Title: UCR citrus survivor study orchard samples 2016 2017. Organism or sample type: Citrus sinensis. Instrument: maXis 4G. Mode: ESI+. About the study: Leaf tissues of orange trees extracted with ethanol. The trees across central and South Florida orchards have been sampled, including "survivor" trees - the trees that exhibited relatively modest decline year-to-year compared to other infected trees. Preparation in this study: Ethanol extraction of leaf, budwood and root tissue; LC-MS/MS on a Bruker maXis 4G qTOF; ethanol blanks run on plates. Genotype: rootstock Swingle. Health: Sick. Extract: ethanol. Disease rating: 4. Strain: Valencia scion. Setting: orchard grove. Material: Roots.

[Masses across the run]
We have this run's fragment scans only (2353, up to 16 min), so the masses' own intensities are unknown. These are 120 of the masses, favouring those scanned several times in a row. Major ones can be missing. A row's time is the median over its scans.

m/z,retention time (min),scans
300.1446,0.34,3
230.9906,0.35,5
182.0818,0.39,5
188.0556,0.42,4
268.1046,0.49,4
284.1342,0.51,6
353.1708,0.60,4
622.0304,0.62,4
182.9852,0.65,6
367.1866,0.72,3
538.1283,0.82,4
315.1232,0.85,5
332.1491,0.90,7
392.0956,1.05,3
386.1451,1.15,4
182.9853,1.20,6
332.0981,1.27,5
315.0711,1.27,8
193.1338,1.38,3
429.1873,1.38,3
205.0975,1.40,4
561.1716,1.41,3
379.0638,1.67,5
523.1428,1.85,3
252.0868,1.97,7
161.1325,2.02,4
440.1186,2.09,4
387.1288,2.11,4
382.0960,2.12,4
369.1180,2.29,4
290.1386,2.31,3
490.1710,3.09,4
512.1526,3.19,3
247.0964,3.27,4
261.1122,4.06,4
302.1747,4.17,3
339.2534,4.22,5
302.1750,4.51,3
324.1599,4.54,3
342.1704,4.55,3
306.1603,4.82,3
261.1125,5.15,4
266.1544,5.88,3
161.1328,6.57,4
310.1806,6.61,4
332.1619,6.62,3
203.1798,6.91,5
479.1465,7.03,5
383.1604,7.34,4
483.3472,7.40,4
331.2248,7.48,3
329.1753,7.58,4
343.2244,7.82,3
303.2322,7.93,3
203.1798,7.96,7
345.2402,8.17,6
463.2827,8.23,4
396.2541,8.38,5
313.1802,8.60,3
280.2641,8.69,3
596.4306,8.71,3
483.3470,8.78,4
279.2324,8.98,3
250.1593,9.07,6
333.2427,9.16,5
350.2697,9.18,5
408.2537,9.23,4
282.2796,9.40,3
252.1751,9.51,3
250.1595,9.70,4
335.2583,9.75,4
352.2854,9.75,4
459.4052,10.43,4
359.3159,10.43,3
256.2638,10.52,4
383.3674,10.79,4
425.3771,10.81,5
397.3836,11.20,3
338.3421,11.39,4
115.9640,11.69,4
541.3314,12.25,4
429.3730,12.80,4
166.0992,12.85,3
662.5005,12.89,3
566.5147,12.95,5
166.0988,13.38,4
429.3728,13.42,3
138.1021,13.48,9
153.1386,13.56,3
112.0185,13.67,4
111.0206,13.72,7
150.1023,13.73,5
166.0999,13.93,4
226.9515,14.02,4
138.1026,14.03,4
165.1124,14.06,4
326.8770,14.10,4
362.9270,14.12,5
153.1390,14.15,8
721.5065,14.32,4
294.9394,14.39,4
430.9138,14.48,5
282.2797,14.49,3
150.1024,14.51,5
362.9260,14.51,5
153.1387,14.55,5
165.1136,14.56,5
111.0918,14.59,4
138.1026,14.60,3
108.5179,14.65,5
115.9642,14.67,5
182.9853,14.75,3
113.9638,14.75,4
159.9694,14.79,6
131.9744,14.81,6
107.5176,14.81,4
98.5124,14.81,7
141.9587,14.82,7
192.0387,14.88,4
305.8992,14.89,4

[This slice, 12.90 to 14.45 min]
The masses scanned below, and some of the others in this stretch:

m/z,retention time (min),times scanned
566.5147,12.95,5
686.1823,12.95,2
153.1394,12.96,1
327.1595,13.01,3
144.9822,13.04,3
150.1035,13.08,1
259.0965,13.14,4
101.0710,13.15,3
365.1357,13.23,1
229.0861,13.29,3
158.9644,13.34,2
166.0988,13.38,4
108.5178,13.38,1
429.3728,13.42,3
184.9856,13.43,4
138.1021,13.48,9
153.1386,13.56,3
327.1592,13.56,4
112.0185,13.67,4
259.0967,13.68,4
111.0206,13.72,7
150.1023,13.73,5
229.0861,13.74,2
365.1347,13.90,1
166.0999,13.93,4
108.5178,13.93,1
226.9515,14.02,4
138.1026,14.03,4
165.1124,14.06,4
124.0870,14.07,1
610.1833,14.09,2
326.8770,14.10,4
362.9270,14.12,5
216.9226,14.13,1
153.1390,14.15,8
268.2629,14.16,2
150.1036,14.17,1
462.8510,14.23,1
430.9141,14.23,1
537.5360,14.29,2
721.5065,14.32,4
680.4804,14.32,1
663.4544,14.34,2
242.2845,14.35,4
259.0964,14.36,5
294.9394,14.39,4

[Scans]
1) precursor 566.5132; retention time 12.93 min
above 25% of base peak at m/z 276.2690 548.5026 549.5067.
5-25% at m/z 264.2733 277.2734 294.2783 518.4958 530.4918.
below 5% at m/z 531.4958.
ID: Best ion formula, uncertain: C35H68NO4+. A better scan would help confirm this.

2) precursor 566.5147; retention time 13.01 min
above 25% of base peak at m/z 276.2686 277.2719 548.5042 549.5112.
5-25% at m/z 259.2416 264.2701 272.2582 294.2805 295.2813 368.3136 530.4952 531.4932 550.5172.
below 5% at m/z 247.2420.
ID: C35H68NO4+; most likely C35H67NO4 as [M+H]+. No structure assigned. Likely class: Sphingolipids.
Fragment ions: m/z 247.2420 C18H31+ | m/z 259.2416 C19H31+ | m/z 272.2582 C16H34NO2+ | m/z 276.2686 C19H34N+ | m/z 294.2805 C19H36NO+ | m/z 530.4952 C35H64NO2+ loss of 2 H2O | m/z 548.5042 C35H66NO3+ loss of H2O

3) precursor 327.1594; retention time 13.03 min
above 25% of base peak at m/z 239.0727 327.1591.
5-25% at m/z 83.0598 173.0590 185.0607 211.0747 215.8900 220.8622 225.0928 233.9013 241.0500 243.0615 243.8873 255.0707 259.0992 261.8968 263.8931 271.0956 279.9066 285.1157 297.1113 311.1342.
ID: C20H23O4+; most likely C20H22O4 as [M+H]+. No structure assigned.

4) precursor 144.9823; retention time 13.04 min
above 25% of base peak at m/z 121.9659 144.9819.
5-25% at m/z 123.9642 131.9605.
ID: Reads as inorganic or metal-containing ion.

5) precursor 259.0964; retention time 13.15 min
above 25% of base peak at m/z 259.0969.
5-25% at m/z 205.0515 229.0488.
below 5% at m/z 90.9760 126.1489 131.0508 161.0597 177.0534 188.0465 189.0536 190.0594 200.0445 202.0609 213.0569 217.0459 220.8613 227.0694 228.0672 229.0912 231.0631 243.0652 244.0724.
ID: Ion formula C15H15O4+; adduct and structure open.

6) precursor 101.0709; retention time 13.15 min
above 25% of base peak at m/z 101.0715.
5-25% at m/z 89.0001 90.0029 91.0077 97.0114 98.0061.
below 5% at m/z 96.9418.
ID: Best ion formula, uncertain: C4H9N2O+. A better scan would help confirm this.

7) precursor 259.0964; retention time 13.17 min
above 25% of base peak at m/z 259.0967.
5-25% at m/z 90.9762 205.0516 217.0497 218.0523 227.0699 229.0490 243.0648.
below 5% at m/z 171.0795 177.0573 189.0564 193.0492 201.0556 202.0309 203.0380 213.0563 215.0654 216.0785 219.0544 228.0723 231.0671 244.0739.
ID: Ion formula C15H15O4+; adduct and structure open.
Possible structures for C15H14O4 [M+H]+ (probability): Alloxanthoxyletin, COc1cc2oc(=O)ccc2c2c1C=CC(C)(C)O2 (9%) | 5-Methoxyseselin, COc1cc2c(c3oc(=O)ccc13)C=CC(C)(C)O2 (8%) | 4-methoxy-8,8-dimethylpyrano[2,3-f]chromen-2-one, COc1cc(=O)oc2c3c(ccc12)OC(C)(C)C=C3 (3%) | something else (80%)
Fragment ions: m/z 193.0492 C10H9O4+ loss of C5H6 | m/z 201.0556 C12H9O3+ loss of C3H6O | m/z 216.0785 C13H12O3+• | m/z 217.0497 C12H9O4+ loss of C3H6 | m/z 227.0699 C14H11O3+ loss of CH4O | m/z 229.0490 C13H9O4+ loss of C2H6 | m/z 243.0648 C14H11O4+ loss of CH4 | m/z 244.0739 C14H12O4+• | m/z 259.0967 C15H15O4+ (precursor)

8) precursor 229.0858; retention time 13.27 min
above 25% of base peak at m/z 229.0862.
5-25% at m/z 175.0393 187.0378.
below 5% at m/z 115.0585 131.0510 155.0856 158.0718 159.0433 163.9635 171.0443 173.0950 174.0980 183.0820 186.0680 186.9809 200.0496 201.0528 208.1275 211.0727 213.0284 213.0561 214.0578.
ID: Ion formula C14H13O3+; adduct and structure open. A better scan would help confirm this.

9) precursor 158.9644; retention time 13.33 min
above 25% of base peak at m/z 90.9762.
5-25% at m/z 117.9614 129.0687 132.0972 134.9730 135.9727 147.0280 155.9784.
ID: Reads as salt cluster ion.

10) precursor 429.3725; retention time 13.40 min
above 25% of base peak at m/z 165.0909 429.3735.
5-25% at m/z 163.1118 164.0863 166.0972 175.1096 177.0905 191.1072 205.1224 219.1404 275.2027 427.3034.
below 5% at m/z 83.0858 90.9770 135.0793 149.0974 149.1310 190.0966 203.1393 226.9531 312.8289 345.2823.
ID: Ion formula C29H49O2+; adduct and structure open. A better scan would help confirm this.
Fragment ions: m/z 83.0858 C6H11+ | m/z 163.1118 C11H15O+ | m/z 165.0909 C10H13O2+ | m/z 177.0905 C11H13O2+ | m/z 191.1072 C12H15O2+ | m/z 205.1224 C13H17O2+ | m/z 429.3735 C29H49O2+ (precursor)

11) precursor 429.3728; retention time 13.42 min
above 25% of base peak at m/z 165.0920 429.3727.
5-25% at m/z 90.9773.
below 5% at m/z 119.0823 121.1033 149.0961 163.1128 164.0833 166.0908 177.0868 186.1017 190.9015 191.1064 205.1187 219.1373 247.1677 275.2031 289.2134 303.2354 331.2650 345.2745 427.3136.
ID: Ion formula C29H49O2+; adduct and structure open.
Fragment ions: m/z 149.0961 C10H13O+ | m/z 163.1128 C11H15O+ | m/z 164.0833 C10H12O2+• | m/z 165.0920 C10H13O2+ | m/z 191.1064 C12H15O2+ | m/z 219.1373 C14H19O2+ | m/z 429.3727 C29H49O2+ (precursor)

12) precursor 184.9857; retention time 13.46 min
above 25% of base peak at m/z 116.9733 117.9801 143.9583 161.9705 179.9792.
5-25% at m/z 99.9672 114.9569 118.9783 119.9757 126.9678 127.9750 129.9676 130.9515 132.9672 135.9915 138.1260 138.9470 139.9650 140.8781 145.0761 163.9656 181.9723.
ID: Reads as inorganic or metal-containing ion.

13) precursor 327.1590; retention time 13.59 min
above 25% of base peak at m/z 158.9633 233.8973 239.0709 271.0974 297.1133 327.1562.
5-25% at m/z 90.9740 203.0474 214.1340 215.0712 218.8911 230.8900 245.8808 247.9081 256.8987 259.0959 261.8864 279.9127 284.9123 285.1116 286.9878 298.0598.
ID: Neutral losses: C3H6 to 285.1116, C4H8 to 271.0974, C5H8 to 259.0959. No confident formula. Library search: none.

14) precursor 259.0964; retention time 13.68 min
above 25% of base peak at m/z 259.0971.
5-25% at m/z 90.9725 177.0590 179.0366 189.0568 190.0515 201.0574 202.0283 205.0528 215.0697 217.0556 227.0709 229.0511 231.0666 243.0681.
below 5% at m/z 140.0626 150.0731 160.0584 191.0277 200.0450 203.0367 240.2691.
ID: Ion formula C15H15O4+; adduct and structure open.

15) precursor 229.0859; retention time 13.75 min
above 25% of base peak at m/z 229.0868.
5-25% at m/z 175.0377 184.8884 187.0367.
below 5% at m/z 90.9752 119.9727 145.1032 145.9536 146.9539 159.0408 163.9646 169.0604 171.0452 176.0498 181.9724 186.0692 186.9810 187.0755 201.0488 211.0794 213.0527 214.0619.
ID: Ion formula C14H13O3+; adduct and structure open.

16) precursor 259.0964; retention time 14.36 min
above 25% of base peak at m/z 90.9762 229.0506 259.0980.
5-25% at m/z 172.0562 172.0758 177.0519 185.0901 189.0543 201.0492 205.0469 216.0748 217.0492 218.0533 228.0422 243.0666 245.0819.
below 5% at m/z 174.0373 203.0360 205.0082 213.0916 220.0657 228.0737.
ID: Ion formula C15H15O4+; adduct and structure open.

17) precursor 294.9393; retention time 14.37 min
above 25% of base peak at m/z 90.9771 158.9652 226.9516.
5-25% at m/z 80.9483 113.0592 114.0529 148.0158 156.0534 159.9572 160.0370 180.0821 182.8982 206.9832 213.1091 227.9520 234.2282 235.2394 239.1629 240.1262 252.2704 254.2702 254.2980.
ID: Reads as salt cluster ion.

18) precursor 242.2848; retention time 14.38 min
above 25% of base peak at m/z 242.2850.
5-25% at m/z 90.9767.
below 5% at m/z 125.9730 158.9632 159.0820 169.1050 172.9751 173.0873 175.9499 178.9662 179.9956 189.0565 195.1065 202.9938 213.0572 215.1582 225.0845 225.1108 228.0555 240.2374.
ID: Best ion formula, uncertain: C16H36N+. A better scan would help confirm this.

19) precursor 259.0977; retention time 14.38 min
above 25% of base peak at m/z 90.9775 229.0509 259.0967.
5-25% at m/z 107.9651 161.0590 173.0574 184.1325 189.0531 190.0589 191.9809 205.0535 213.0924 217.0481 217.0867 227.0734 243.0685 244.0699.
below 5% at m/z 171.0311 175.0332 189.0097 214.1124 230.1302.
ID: Neutral losses: C2H2O to 217.0867, CH2O2 to 213.0924. No confident formula. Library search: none.

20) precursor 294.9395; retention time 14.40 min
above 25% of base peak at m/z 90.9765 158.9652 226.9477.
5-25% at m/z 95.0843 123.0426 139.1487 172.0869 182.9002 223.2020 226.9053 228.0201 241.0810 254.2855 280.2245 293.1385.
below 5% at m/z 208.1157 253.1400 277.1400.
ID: Reads as salt cluster ion.

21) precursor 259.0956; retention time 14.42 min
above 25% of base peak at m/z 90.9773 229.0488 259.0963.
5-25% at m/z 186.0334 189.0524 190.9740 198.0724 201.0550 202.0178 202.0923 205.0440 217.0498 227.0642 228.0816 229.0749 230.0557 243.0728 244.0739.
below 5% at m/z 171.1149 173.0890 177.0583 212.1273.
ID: Neutral losses: C3H6 to 217.0498. No confident formula. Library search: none.

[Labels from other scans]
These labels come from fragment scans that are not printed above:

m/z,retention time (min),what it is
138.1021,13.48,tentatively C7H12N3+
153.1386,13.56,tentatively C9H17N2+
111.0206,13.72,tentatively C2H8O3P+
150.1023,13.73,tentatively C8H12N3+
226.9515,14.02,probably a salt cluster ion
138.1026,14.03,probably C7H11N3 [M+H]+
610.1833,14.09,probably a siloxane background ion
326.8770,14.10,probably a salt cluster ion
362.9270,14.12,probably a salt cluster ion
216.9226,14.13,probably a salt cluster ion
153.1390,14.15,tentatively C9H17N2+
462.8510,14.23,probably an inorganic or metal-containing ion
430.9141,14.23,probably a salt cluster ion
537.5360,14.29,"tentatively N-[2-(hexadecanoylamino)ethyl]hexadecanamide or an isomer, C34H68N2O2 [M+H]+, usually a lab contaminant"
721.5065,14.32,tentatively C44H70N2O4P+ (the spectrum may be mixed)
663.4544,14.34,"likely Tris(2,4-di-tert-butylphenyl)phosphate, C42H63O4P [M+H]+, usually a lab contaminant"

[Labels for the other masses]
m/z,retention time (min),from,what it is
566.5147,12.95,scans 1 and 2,probably C35H67NO4 [M+H]+
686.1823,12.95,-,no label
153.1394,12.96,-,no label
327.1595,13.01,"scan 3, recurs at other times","probably C20H22O4 [M+H]+ (perhaps background, or a peak's tail)"
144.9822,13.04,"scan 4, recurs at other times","probably an inorganic or metal-containing ion (perhaps background, or a peak's tail)"
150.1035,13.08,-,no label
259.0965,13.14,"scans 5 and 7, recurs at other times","probably C15H15O4+ (perhaps background, or a peak's tail)"
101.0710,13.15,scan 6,tentatively C4H9N2O+
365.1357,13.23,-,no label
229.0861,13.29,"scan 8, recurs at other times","probably C14H13O3+ (perhaps background, or a peak's tail)"
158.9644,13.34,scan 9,probably a salt cluster ion
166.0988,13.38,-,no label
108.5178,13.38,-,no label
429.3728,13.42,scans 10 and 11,probably C29H49O2+
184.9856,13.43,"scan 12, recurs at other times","probably an inorganic or metal-containing ion (perhaps background, or a peak's tail)"
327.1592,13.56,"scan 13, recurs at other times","no label (perhaps background, or a peak's tail)"
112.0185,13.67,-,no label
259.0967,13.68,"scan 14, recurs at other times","probably C15H15O4+ (perhaps background, or a peak's tail)"
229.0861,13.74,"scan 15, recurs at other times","probably C14H13O3+ (perhaps background, or a peak's tail)"
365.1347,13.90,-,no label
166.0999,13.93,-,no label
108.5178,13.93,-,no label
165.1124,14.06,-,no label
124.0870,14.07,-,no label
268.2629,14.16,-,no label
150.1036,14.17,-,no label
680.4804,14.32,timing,"probably [M+NH4]+ of the molecule that gives 663.4544 (likely Tris(2,4-di-tert-butylphenyl)phosphate), usually a lab contaminant"
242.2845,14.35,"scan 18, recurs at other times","tentatively C16H36N+ (perhaps background, or a peak's tail)"
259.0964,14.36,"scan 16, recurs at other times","probably C15H15O4+ (perhaps background, or a peak's tail)"
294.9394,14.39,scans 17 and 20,probably a salt cluster ion

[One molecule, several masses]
- At 14.34 min, 2 masses probably come from one molecule, likely Tris(2,4-di-tert-butylphenyl)phosphate (C42H63O4P), usually a lab contaminant: 663.4544 [M+H]+ and 680.4804 [M+NH4]+.